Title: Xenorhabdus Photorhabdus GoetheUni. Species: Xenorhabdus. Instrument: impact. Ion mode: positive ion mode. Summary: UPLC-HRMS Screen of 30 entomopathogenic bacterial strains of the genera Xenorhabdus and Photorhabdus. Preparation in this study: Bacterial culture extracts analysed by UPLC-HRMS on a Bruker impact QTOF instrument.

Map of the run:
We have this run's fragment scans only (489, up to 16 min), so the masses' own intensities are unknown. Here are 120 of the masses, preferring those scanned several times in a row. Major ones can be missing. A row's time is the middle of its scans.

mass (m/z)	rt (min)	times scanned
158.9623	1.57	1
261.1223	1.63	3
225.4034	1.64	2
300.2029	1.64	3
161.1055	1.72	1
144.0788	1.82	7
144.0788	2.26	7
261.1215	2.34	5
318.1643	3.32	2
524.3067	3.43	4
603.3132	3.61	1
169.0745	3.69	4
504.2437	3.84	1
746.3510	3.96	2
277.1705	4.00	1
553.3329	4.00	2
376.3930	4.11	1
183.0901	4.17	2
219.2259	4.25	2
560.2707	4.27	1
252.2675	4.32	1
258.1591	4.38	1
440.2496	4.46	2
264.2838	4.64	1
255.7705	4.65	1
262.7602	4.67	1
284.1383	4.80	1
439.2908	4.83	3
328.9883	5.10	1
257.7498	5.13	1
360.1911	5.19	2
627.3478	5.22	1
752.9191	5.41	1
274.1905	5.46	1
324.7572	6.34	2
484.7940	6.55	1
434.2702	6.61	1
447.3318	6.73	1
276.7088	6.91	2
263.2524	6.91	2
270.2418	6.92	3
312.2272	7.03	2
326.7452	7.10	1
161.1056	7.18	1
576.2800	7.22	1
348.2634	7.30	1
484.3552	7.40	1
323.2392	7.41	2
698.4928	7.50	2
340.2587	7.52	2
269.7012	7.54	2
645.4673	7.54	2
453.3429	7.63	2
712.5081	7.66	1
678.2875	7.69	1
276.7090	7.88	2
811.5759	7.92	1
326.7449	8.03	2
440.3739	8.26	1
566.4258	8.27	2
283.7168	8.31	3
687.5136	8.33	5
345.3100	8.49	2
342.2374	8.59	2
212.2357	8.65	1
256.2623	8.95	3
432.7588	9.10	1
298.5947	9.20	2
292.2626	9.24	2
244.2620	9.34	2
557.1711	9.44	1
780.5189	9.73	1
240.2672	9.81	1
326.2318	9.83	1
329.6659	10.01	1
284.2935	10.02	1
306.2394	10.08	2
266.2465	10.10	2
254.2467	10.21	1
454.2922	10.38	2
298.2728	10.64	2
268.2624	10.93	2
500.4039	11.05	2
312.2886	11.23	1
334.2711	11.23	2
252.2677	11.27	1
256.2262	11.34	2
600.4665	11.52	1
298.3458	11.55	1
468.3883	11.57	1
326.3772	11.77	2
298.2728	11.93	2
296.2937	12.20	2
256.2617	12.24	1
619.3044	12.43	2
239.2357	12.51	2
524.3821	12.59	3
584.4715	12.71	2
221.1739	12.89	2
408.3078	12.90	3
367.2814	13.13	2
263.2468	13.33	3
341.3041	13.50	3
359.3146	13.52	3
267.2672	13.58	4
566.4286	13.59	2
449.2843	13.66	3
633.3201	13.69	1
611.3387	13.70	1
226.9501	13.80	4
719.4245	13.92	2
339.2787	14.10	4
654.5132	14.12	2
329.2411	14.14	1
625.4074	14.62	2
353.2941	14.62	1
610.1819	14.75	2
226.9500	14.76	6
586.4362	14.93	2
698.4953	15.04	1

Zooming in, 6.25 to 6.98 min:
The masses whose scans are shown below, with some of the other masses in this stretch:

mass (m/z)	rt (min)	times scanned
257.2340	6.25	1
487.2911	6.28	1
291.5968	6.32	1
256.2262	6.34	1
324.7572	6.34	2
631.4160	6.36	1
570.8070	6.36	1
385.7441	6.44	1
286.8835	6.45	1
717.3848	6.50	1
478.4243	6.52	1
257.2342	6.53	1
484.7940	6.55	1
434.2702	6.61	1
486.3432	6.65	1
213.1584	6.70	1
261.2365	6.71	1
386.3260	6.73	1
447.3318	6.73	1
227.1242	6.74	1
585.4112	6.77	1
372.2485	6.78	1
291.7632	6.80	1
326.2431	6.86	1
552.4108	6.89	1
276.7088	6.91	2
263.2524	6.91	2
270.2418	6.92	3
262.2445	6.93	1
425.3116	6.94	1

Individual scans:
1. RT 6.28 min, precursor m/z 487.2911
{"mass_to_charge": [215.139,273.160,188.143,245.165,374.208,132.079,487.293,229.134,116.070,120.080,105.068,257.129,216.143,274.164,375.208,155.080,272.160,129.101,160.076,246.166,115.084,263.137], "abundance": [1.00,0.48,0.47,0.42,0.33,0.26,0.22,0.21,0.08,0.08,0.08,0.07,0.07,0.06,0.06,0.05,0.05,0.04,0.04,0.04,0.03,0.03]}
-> Ion C26H39N4O5+, likely [M+H]+ of C26H38N4O5; structure open. (p = 0.77).
Annotated peaks:
105.068 = C8H9+
116.070 = C5H10NO2+
120.080 = C8H10N+
129.101 = C6H13N2O+
132.079 = C9H10N+
155.080 = C7H11N2O2+
188.143 = C13H18N+
229.134 = C14H17N2O+
245.165 = C15H21N2O+
257.129 = C20H17+
273.160 = C16H21N2O2+

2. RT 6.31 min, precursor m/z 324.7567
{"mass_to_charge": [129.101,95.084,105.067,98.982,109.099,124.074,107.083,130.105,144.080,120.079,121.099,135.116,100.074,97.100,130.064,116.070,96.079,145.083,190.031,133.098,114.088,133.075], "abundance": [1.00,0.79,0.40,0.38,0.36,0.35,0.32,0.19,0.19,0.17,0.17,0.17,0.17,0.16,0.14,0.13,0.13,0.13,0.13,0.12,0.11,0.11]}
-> Fragments with one fitting formula: 116.070 C5H10NO2+, 97.100 C7H13+.

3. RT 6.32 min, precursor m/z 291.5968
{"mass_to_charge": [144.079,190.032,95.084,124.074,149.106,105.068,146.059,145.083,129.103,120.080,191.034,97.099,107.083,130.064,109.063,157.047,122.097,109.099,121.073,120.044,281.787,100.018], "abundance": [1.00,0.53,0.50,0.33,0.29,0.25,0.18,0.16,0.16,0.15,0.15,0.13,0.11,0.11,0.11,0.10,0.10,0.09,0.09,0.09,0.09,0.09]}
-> Not annotated.

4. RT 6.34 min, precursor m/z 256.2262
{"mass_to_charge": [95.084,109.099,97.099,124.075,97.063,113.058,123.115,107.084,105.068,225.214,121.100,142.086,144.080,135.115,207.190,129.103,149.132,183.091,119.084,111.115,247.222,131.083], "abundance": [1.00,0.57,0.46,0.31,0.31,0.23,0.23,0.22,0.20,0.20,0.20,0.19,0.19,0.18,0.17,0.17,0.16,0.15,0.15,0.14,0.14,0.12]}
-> Tentative composition C15H30NO2+. (p = 0.64).
Annotated peaks:
95.084 = C7H11+ (C8H19NO2 lost)
97.063 = C6H9O+ (C9H21NO lost)
97.099 = C7H13+ (C8H17NO2 lost)
105.068 = C8H9+
107.084 = C8H11+
109.099 = C8H13+ (C7H17NO2 lost)
111.115 = C8H15+ (C7H15NO2 lost)
113.058 = C6H9O2+ (C9H21N lost)
119.084 = C9H11+
121.100 = C9H13+
123.115 = C9H15+ (C6H15NO2 lost)
124.075 = C7H10NO+
131.083 = C10H11+
135.115 = C10H15+
142.086 = C7H12NO2+ (C8H18 lost)

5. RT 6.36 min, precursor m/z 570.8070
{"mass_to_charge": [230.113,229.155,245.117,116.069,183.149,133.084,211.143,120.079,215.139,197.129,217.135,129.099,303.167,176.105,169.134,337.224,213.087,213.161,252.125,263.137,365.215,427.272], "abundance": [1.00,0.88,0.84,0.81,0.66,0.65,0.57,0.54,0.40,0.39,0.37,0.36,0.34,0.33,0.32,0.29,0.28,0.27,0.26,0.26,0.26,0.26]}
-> Fragments with one fitting formula: 116.069 C5H10NO2+.

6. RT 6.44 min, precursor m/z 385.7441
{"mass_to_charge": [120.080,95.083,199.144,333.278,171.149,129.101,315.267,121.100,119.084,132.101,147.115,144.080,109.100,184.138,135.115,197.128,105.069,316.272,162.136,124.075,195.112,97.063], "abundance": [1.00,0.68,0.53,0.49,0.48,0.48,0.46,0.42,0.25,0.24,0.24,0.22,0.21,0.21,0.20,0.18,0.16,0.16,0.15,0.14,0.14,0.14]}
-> Unknown.

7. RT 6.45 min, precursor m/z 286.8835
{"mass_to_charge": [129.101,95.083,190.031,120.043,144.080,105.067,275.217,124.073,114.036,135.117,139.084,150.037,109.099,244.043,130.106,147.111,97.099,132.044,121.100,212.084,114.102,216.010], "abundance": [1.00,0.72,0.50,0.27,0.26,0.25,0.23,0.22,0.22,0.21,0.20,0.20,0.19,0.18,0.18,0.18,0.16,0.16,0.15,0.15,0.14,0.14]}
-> No confident match or formula.

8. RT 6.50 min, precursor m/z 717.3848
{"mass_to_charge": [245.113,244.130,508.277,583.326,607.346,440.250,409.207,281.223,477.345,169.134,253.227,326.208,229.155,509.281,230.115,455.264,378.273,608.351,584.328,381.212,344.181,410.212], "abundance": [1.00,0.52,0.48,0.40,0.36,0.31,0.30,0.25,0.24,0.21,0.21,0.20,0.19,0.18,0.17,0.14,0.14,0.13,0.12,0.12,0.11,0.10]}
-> Fragments with one fitting formula: 169.134 C9H17N2O+.

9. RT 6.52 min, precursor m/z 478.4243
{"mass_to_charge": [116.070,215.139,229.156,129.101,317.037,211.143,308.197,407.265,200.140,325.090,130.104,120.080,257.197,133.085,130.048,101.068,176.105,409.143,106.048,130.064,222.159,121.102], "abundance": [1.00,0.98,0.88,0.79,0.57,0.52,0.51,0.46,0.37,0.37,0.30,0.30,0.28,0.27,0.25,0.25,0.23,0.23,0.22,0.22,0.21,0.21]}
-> Fragments with one fitting formula: 121.102 C9H13+, 116.070 C5H10NO2+, 106.048 C3H8NO3+, 101.068 C4H9N2O+. Candidate ion formulas, none certain: C30H56NO3+ 0.46.

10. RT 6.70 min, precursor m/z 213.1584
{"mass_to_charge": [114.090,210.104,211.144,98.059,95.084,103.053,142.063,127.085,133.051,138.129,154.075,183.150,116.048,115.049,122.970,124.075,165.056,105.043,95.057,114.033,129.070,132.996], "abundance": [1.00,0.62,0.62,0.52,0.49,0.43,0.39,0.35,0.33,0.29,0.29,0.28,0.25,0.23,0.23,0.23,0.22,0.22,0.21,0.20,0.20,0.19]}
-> Tentative composition C11H21N2O2+. Possibly formed in the source.

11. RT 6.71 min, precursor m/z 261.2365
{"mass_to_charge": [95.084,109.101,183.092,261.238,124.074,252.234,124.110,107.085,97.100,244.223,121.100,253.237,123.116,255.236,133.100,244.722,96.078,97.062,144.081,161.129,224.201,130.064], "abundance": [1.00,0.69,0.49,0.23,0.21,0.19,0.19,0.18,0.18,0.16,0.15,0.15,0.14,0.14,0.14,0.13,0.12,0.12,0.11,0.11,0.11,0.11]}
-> Unassigned.

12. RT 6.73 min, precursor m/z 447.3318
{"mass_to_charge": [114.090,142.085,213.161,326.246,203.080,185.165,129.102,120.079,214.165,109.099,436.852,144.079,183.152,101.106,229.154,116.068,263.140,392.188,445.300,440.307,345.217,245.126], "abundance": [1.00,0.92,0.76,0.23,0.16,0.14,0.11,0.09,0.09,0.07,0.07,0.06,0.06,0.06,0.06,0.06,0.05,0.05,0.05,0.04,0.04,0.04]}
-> Fragments with one fitting formula: 101.106 C5H13N2+. Candidate ion formulas, none certain: C25H43N4O3+ 0.10.

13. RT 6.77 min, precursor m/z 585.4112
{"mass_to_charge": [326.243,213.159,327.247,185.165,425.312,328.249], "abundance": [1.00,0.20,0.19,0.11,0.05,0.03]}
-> [M+H]+ of C32H52N6O4; a weak lead is CNC(C(=O)NC(C(=O)N(C)C(C(=O)NC(C(=O)NCCc1c[nH]c2ccccc12)C(C)C)C(C)C)C(C)C)C(C)C or something close to it. (p = 0.57). Class: Carboxylic acids and derivatives.
Annotated peaks:
185.165 = C10H21N2O+

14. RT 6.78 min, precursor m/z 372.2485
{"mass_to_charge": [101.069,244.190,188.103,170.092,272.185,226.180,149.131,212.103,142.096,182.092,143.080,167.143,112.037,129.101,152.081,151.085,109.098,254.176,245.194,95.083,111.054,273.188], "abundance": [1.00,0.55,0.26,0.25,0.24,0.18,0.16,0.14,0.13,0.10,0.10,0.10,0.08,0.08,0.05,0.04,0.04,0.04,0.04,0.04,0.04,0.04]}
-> Fragments with one fitting formula: 101.069 C4H9N2O+. Candidate ion formulas, none certain: C18H34N3O5+ 0.13.

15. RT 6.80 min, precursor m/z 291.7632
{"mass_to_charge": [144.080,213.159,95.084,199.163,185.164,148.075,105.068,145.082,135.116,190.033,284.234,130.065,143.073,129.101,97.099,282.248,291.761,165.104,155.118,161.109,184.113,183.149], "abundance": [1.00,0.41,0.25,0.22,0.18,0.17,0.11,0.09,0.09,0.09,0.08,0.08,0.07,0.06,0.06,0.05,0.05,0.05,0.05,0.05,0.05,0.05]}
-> Not annotated.

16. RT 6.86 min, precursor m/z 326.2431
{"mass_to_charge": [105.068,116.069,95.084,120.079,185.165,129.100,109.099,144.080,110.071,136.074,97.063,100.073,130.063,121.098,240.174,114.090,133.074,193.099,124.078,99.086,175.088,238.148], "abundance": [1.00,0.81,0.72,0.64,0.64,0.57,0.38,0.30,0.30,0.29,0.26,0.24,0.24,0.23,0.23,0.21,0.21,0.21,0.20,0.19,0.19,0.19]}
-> Fragments with one fitting formula: 116.069 C5H10NO2+. Candidate ion formulas, none certain: C17H32N3O3+ 0.36; C15H37NO4P+ 0.16.

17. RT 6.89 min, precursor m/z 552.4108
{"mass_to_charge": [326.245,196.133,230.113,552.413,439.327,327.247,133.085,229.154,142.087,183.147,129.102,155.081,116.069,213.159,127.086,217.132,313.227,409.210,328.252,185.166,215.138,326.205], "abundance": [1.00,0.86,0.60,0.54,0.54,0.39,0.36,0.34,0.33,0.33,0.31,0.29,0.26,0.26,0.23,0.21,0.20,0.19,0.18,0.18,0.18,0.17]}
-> Fragments with one fitting formula: 142.087 C7H12NO2+, 116.069 C5H10NO2+.

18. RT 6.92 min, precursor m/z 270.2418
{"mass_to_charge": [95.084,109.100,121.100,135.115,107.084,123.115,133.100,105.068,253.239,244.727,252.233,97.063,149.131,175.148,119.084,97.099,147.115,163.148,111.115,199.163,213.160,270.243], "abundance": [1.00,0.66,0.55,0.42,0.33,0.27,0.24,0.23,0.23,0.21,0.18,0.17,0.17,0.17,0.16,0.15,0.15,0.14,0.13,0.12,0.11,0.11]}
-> Composition C16H32NO2+; not identified further. (p = 1.00).
Annotated peaks:
95.084 = C7H11+ (C9H21NO2 lost)
97.063 = C6H9O+ (C10H23NO lost)
97.099 = C7H13+ (C9H19NO2 lost)
105.068 = C8H9+
107.084 = C8H11+
109.100 = C8H13+ (C8H19NO2 lost)
111.115 = C8H15+ (C8H17NO2 lost)
119.084 = C9H11+
121.100 = C9H13+
123.115 = C9H15+ (C7H17NO2 lost)
133.100 = C10H13+
135.115 = C10H15+
147.115 = C11H15+
175.148 = C13H19+
270.243 = C16H32NO2+ precursor

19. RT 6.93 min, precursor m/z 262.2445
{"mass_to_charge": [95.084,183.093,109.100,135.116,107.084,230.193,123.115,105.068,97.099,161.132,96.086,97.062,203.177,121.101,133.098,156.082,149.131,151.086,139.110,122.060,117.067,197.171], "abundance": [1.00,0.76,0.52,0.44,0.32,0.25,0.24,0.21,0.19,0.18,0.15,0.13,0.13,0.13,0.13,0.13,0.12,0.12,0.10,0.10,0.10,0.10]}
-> Unknown.

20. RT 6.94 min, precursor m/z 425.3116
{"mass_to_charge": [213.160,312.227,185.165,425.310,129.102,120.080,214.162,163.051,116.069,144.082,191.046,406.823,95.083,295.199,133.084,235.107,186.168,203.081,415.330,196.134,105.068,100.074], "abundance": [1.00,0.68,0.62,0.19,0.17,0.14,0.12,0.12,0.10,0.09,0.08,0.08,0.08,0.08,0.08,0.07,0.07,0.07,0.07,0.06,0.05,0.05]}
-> Possibly a dimer of the ion at 213.160. Fragments with one fitting formula: 116.069 C5H10NO2+.

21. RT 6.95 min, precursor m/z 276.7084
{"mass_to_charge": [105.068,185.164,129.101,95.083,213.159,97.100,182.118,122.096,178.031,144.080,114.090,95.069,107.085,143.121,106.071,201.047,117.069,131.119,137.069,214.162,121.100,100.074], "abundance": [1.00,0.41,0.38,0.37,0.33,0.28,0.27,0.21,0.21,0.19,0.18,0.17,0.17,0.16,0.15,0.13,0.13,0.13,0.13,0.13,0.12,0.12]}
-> Unknown.

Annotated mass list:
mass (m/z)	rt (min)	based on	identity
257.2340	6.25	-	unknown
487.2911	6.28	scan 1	probably C26H38N4O5 [M+H]+
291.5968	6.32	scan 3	unknown
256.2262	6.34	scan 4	tentatively C15H30NO2+
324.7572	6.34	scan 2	unknown
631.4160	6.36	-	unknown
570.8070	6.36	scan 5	unknown
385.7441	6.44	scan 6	unknown
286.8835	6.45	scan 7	unknown
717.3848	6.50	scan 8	unknown
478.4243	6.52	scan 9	unknown
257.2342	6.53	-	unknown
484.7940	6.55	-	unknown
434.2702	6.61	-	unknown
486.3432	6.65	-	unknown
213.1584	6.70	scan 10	tentatively C11H21N2O2+
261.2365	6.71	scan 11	unknown
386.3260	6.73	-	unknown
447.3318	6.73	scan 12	unknown
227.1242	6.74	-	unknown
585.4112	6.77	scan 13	tentatively CNC(C(=O)NC(C(=O)N(C)C(C(=O)NC(C(=O)NCCc1c[nH]c2ccccc12)C(C)C)C(C)C)C(C)C)C(C)C or an isomer, C32H52N6O4 [M+H]+
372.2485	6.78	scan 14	unknown
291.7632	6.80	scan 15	unknown
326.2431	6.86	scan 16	unknown
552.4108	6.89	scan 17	unknown
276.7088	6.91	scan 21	unknown
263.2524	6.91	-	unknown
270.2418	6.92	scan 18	C16H32NO2+
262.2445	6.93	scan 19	unknown
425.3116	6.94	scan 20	unknown